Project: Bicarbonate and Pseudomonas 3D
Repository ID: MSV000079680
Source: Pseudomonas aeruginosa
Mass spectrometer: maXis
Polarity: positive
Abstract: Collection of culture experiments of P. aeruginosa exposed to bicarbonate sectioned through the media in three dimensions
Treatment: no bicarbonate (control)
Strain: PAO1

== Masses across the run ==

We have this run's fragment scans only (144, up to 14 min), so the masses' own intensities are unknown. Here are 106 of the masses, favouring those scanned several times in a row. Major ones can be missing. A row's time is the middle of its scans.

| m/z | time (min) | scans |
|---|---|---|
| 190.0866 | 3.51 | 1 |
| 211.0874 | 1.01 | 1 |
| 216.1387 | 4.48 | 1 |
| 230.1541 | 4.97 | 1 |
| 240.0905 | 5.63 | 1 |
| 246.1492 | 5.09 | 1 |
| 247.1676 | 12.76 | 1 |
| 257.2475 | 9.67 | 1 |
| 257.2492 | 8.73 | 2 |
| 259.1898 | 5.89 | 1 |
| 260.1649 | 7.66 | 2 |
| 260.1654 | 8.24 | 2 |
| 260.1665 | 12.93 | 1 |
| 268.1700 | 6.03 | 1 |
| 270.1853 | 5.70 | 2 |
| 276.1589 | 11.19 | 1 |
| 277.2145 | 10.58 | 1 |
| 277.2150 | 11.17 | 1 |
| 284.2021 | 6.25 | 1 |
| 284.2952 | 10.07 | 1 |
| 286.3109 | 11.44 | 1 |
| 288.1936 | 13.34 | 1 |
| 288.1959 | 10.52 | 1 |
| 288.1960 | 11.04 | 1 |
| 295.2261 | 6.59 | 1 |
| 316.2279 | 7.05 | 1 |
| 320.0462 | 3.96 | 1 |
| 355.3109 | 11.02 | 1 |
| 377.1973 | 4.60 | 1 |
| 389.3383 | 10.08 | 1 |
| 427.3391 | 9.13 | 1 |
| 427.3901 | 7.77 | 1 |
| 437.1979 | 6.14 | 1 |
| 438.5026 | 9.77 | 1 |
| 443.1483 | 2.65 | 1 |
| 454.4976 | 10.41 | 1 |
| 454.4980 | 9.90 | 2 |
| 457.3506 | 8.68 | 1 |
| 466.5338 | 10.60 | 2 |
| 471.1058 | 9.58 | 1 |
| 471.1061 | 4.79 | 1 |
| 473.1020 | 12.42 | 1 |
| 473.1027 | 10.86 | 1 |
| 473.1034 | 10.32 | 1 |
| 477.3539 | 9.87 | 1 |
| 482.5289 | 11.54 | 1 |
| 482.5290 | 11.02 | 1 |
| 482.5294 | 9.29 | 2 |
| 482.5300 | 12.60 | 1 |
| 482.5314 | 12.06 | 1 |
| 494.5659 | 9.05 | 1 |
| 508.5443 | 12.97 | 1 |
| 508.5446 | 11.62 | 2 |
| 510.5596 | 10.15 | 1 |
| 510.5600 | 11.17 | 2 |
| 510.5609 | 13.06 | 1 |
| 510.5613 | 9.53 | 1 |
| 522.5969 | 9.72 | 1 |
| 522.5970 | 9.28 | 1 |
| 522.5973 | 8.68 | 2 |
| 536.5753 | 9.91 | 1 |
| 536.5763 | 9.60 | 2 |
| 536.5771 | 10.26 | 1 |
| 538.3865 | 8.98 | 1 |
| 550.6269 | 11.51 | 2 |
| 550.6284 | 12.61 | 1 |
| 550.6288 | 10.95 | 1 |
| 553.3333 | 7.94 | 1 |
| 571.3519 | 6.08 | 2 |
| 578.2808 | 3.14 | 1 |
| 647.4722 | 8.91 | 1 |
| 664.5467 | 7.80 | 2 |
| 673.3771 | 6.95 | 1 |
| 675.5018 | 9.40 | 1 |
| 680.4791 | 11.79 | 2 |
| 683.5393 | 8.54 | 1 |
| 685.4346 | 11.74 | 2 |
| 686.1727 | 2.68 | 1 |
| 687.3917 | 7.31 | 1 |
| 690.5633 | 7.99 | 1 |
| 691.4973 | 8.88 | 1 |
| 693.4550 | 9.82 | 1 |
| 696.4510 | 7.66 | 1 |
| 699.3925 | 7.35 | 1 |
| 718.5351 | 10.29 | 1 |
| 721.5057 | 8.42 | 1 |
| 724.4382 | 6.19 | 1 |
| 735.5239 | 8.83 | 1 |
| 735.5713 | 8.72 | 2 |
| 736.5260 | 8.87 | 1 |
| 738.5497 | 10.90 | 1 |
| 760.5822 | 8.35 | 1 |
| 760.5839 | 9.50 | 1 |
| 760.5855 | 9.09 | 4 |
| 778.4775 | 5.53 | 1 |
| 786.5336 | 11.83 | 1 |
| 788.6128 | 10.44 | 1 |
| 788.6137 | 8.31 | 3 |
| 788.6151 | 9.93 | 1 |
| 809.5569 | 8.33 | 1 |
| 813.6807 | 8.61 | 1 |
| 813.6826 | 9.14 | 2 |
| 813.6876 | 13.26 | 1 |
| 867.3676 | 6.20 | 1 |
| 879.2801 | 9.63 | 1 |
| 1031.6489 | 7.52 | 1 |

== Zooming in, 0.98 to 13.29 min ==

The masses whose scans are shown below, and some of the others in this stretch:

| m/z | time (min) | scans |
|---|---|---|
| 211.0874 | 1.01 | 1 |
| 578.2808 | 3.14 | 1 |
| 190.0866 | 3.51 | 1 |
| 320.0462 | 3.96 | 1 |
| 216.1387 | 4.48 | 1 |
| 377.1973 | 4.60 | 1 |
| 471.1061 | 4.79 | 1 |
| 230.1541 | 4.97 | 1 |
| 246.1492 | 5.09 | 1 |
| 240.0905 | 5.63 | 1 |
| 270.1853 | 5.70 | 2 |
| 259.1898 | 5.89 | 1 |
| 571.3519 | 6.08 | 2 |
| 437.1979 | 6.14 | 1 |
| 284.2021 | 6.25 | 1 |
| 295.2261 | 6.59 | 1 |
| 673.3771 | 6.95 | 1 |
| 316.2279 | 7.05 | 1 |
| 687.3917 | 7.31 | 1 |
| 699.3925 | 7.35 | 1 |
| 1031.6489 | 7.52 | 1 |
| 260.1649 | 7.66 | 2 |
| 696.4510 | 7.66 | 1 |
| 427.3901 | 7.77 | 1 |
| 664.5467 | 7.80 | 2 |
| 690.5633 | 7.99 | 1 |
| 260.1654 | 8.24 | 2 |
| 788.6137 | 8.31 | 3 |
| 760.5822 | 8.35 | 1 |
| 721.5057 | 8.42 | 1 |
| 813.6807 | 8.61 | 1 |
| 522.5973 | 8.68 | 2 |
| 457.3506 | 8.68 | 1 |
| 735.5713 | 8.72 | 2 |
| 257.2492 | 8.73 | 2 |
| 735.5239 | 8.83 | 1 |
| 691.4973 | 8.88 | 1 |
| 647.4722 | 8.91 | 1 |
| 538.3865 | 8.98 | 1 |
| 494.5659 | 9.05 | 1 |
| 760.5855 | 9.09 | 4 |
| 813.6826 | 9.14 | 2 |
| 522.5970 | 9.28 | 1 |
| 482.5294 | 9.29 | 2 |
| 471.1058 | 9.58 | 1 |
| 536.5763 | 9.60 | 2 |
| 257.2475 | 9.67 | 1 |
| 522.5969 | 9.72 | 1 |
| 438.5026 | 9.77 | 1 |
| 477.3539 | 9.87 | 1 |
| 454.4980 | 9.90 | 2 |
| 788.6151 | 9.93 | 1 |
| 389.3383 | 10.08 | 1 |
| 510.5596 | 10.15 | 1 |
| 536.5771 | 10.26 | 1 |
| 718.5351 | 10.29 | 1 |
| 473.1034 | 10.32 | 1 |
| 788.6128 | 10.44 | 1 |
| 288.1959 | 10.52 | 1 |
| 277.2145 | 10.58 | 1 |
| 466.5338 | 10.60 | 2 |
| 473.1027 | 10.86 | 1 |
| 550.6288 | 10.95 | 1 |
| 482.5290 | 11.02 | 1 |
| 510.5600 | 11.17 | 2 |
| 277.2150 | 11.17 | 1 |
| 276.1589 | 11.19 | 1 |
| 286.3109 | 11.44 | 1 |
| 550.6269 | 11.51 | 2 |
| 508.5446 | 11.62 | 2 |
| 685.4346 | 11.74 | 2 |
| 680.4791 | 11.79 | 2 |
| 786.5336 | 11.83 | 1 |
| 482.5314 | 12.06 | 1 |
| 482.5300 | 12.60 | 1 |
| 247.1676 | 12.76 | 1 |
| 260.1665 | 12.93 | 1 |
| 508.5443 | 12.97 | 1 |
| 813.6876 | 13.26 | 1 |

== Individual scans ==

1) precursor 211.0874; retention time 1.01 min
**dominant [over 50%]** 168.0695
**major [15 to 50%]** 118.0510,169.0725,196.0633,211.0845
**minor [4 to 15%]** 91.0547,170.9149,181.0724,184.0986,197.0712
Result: Likely formula C13H10N2O ([M+H]+, ion C13H11N2O+).

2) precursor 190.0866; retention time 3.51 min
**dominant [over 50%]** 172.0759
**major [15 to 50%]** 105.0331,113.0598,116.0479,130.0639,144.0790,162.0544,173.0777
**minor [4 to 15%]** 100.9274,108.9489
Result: Likely formula C11H11NO2 ([M+H]+, ion C11H12NO2+).

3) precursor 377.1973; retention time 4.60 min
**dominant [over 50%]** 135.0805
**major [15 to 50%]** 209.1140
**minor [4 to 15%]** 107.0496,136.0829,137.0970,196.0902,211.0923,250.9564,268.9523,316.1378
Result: [M+H]+ of C21H28O6, probably Bisphenol A bis(2,3-dihydroxypropyl) ether, CC(C)(c1ccc(OCC(O)CO)cc1)c1ccc(OCC(O)CO)cc1.
Candidates for C21H28O6 [M+H]+, with the chance of each: Bisphenol A bis(2,3-dihydroxypropyl) ether, CC(C)(c1ccc(OCC(O)CO)cc1)c1ccc(OCC(O)CO)cc1 0.83; none of these 0.17
Peak assignments: 107.0496 = C7H7O+; 135.0805 = C9H11O+; 137.0970 = C9H13O+

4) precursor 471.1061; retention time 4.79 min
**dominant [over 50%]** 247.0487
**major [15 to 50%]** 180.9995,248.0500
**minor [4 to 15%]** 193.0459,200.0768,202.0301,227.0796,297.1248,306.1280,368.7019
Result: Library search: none. Formula candidates: C14H25N4O10P2+ 0.10.

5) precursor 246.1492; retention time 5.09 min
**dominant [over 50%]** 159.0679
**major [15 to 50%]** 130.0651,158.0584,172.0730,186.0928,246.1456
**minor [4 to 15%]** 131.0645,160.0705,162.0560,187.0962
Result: Ion formula C15H20NO2+; adduct and structure open. This scan alone may not settle the call.

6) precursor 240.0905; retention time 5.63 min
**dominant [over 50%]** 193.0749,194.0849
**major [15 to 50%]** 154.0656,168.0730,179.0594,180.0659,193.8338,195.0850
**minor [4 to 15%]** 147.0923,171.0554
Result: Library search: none. No formula scored well. Precursor loses CH2O2 to 194.0849.

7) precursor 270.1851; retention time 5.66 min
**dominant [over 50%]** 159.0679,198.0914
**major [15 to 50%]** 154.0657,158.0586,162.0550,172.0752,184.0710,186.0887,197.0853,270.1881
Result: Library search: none. No formula scored well.

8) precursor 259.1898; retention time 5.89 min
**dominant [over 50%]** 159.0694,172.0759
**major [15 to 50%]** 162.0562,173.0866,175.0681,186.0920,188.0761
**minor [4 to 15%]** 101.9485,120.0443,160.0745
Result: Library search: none. No formula scored well.

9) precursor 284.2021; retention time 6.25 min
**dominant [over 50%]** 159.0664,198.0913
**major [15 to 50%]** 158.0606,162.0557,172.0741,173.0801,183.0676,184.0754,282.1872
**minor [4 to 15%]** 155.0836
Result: Likely formula C19H25NO ([M+H]+, ion C19H26NO+).

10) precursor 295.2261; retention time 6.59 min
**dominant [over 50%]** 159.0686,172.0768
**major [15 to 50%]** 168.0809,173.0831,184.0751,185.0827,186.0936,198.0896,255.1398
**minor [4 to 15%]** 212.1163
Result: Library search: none. No formula scored well.

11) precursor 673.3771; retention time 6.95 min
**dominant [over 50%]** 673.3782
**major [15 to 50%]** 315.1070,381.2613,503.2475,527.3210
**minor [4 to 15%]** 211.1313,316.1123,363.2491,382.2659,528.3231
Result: Tentatively Rha-Rha-C10-C10, CCCCCCCC(CC(=O)O)OC(=O)CC(CCCCCCC)OC1OC(C)C(O)C(O)C1OC1OC(C)C(O)C(O)C1O or a related isomer (C32H58O13, [M+Na]+).
Peak assignments: 363.2491 = C20H36NaO4+; 673.3782 = C32H58NaO13+ (precursor)

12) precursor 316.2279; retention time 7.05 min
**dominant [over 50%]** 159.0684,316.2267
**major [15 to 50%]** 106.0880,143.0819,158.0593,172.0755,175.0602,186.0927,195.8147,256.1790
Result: Ion formula C20H30NO2+; adduct and structure open.

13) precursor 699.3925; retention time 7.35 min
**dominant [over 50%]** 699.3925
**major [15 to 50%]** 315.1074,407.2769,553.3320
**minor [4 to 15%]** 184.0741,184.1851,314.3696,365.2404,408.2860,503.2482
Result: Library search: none. No formula scored well. Precursor loses C6H10O4 to 553.3320.

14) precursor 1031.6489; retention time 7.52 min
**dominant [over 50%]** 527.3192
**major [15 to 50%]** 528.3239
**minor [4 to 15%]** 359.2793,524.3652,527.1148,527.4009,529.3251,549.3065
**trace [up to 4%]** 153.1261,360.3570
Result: Tentative composition C52H96NaO18+. Some main peaks are unassigned, so the spectrum may be mixed.

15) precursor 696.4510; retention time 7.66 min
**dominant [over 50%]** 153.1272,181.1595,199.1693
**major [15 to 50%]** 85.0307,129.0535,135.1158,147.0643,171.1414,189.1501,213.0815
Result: Tentative composition C34H66NO13+.
Peak assignments: 129.0535 = C6H9O3+; 135.1158 = C10H15+; 147.0643 = C6H11O4+; 153.1272 = C10H17O+; 181.1595 = C12H21O+; 189.1501 = C13H19N+•; 199.1693 = C12H23O2+

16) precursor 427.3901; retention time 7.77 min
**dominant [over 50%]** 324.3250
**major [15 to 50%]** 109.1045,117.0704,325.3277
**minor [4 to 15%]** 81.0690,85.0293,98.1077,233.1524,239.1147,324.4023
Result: Likely formula C25H50N2O3 ([M+H]+, ion C25H51N2O3+).
Candidates for C25H50N2O3 [M+H]+, with the chance of each: carboxymethyl-dimethyl-[3-(octadecanoylamino)propyl]azanium, CCCCCCCCCCCCCCCCCC(=O)NCCC[N+](C)(C)CC(=O)[O-] 0.38; CC(C)CCCCCCCCCCCCCCC(=O)NCCC[N+](C)(C)CC(=O)[O-] 0.08; none of these 0.54
Peak assignments: 81.0690 = C6H9+; 85.0293 = C4H5O2+; 117.0704 = C9H9+; 233.1524 = C15H21O2+; 324.3250 = C21H42NO+

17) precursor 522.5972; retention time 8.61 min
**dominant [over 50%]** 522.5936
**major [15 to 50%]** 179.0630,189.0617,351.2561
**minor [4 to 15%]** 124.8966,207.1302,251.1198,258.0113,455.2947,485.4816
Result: Tentative composition C36H76N+. Some main peaks are unassigned, so the spectrum may be mixed.

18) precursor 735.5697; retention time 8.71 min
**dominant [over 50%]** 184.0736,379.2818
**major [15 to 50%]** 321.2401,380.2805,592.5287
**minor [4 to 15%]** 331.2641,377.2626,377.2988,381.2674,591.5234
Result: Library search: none. No formula scored well.

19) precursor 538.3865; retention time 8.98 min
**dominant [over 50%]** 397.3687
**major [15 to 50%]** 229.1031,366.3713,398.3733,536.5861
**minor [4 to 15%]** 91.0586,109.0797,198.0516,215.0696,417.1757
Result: Tentative composition C27H57NO7P+.

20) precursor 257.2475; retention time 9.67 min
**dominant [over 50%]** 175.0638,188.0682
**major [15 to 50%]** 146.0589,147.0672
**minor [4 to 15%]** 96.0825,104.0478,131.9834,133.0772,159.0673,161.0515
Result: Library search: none. No formula scored well.

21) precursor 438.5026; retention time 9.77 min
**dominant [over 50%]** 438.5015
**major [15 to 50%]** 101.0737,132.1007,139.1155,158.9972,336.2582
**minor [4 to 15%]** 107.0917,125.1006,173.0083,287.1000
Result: Tentative composition C30H64N+. This scan alone may not settle the call. Some main peaks are unassigned, so the spectrum may be mixed.

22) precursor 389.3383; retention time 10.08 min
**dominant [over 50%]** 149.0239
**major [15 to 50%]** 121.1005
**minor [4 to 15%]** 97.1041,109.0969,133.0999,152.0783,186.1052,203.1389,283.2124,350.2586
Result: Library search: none. No formula scored well. Small ions: 121.1005 C9H13+.

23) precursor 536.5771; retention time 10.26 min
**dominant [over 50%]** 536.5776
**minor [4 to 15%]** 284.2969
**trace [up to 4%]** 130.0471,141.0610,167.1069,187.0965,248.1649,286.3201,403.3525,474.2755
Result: Tentative composition C36H74NO+.

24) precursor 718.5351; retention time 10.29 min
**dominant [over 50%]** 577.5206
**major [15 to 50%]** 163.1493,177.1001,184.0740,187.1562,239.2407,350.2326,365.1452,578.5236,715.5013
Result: Tentative composition C39H77NO8P+.
Peak assignments: 350.2326 = C20H32NO4+; 577.5206 = C37H69O4+

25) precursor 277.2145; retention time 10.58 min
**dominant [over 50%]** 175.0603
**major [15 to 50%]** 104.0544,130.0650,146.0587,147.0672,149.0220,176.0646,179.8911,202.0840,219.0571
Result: Tentative composition C18H29O2+. This spectrum alone may not be enough to confirm it. Some main peaks are unassigned, so the spectrum may be mixed.

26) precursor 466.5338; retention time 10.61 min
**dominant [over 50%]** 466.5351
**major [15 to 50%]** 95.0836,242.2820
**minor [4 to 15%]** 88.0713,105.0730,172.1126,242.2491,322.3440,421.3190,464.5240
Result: Tentative composition C32H68N+.

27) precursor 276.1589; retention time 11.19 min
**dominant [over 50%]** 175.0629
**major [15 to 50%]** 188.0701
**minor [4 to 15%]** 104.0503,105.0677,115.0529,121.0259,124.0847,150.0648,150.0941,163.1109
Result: Likely formula C16H21NO3 ([M+H]+, ion C16H22NO3+).
Peak assignments: 104.0503 = C7H6N+; 115.0529 = C9H7+; 163.1109 = C11H15O+; 175.0629 = C10H9NO2+•; 188.0701 = C11H10NO2+

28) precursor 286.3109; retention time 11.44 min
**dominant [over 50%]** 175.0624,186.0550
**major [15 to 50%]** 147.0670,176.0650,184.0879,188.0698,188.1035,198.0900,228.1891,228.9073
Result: Tentative composition C18H40NO+. Some main peaks are unassigned, so the spectrum may be mixed.

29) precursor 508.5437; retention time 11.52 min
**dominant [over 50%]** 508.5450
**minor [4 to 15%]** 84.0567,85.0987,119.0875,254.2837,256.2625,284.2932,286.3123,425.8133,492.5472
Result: Tentative composition C34H70NO+. This scan alone may not settle the call.

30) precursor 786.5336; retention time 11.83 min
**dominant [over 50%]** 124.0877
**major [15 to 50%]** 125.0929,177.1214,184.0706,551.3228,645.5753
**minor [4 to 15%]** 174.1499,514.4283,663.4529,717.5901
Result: Tentative composition C42H77NO10P+. This scan alone may not settle the call.
Peak assignments: 174.1499 = C9H20NO2+

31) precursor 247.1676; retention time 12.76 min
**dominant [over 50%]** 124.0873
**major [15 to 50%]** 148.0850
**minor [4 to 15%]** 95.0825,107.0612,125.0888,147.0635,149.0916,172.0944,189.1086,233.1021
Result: Tentative composition C12H19N6+. This scan alone may not settle the call.
Peak assignments: 107.0612 = C6H7N2+; 124.0873 = C6H10N3+

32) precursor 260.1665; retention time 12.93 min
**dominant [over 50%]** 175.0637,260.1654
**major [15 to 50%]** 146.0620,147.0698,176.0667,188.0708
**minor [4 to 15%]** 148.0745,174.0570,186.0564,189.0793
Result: Likely formula C16H21NO2 ([M+H]+, ion C16H22NO2+).
Candidates for C16H21NO2 [M+H]+, with the chance of each: 2-heptyl-3-hydroxy-4(1H)-Quinolone, CCCCCCCc1nc2ccccc2c(O)c1O 0.21; none of these 0.79
Peak assignments: 175.0637 = C10H9NO2+•; 188.0708 = C11H10NO2+; 189.0793 = C11H11NO2+•; 260.1654 = C16H22NO2+ (precursor)

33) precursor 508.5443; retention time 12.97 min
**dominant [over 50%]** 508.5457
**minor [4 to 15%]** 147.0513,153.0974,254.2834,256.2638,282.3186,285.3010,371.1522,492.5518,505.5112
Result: Tentative composition C34H70NO+.

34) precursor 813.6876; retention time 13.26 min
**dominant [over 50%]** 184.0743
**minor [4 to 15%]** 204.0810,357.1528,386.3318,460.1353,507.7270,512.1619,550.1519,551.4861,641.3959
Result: Tentative composition C47H94N2O6P+.
Peak assignments: 204.0810 = C15H10N+; 551.4861 = C30H68N2O4P+

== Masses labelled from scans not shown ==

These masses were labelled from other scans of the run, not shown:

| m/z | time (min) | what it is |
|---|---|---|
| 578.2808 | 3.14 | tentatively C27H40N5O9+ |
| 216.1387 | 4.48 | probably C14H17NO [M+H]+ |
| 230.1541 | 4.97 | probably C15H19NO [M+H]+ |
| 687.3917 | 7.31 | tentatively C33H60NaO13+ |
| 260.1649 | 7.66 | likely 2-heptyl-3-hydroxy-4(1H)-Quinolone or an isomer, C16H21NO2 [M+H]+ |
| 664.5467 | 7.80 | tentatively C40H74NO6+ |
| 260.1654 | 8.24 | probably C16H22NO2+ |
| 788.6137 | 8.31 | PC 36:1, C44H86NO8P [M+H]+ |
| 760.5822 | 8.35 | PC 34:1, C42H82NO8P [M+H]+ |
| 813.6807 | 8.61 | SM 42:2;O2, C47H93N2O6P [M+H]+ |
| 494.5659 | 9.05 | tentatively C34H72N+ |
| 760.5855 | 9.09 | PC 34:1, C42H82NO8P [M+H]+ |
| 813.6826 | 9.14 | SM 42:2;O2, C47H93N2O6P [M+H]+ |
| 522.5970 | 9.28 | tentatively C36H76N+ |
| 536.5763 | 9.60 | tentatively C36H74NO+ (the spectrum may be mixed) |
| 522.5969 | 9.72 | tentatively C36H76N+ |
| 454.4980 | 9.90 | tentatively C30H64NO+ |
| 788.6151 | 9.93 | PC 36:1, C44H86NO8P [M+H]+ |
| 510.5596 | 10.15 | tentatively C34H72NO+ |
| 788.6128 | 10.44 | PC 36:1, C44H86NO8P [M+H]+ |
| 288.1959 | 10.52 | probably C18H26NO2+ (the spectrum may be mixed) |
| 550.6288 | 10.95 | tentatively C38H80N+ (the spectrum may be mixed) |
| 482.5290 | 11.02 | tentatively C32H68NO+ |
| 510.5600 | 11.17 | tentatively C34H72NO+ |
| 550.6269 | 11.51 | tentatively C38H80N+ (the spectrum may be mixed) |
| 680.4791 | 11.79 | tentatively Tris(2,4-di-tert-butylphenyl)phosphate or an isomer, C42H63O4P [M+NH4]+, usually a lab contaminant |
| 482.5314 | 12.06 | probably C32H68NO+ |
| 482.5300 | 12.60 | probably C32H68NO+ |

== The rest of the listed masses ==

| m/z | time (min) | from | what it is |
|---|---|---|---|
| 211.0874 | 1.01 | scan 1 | probably C13H10N2O [M+H]+ |
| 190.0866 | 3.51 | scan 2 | probably C11H11NO2 [M+H]+ |
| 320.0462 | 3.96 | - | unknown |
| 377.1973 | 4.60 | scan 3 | likely Bisphenol A bis(2,3-dihydroxypropyl) ether, C21H28O6 [M+H]+, usually a lab contaminant |
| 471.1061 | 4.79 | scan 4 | unknown |
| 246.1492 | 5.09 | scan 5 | probably C15H20NO2+ |
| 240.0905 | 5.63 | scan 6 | unknown |
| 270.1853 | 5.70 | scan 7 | unknown |
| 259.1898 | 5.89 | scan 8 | unknown |
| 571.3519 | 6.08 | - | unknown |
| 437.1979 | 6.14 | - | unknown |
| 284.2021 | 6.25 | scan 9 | probably C19H25NO [M+H]+ |
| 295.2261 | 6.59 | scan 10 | unknown |
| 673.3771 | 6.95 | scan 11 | tentatively Rha-Rha-C10-C10 or an isomer, C32H58O13 [M+Na]+ |
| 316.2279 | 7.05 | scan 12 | probably C20H30NO2+ |
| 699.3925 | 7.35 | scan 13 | unknown |
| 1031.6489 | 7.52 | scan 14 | tentatively C52H96NaO18+ (the spectrum may be mixed) |
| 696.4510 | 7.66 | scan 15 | tentatively C34H66NO13+ |
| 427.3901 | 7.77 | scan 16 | probably C25H50N2O3 [M+H]+ |
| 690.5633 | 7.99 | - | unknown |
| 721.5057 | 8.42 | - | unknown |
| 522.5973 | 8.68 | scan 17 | tentatively C36H76N+ (the spectrum may be mixed) |
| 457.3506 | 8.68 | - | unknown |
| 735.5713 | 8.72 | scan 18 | unknown |
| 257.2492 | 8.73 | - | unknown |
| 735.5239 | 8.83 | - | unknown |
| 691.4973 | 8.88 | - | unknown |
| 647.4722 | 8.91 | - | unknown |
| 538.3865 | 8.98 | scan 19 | tentatively C27H57NO7P+ |
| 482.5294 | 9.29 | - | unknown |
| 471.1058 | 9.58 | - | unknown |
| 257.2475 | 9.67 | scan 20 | unknown |
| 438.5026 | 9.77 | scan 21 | tentatively C30H64N+ (the spectrum may be mixed) |
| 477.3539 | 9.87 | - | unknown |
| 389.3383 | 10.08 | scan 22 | unknown |
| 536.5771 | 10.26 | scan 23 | tentatively C36H74NO+ |
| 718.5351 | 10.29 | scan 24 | tentatively C39H77NO8P+ |
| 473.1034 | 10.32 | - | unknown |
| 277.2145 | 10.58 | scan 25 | tentatively C18H29O2+ (the spectrum may be mixed) |
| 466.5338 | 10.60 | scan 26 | tentatively C32H68N+ |
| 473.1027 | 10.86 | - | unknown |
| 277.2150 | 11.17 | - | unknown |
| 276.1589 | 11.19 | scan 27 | probably C16H21NO3 [M+H]+ |
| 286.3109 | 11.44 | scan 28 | tentatively C18H40NO+ (the spectrum may be mixed) |
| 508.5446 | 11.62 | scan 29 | tentatively C34H70NO+ |
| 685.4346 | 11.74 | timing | probably [M+Na]+ of the molecule that gives 680.4791 (tentatively Tris(2,4-di-tert-butylphenyl)phosphate or an isomer), usually a lab contaminant |
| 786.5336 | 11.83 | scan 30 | tentatively C42H77NO10P+ |
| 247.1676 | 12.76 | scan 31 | tentatively C12H19N6+ |
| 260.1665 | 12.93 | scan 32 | probably C16H21NO2 [M+H]+ |
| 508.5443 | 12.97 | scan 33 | tentatively C34H70NO+ |
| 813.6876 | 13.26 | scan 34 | tentatively C47H94N2O6P+ |

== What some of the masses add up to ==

- At 11.79 min, 2 masses probably come from one molecule, tentatively Tris(2,4-di-tert-butylphenyl)phosphate or an isomer (C42H63O4P), usually a lab contaminant: 680.4791 [M+NH4]+ and 685.4346 [M+Na]+.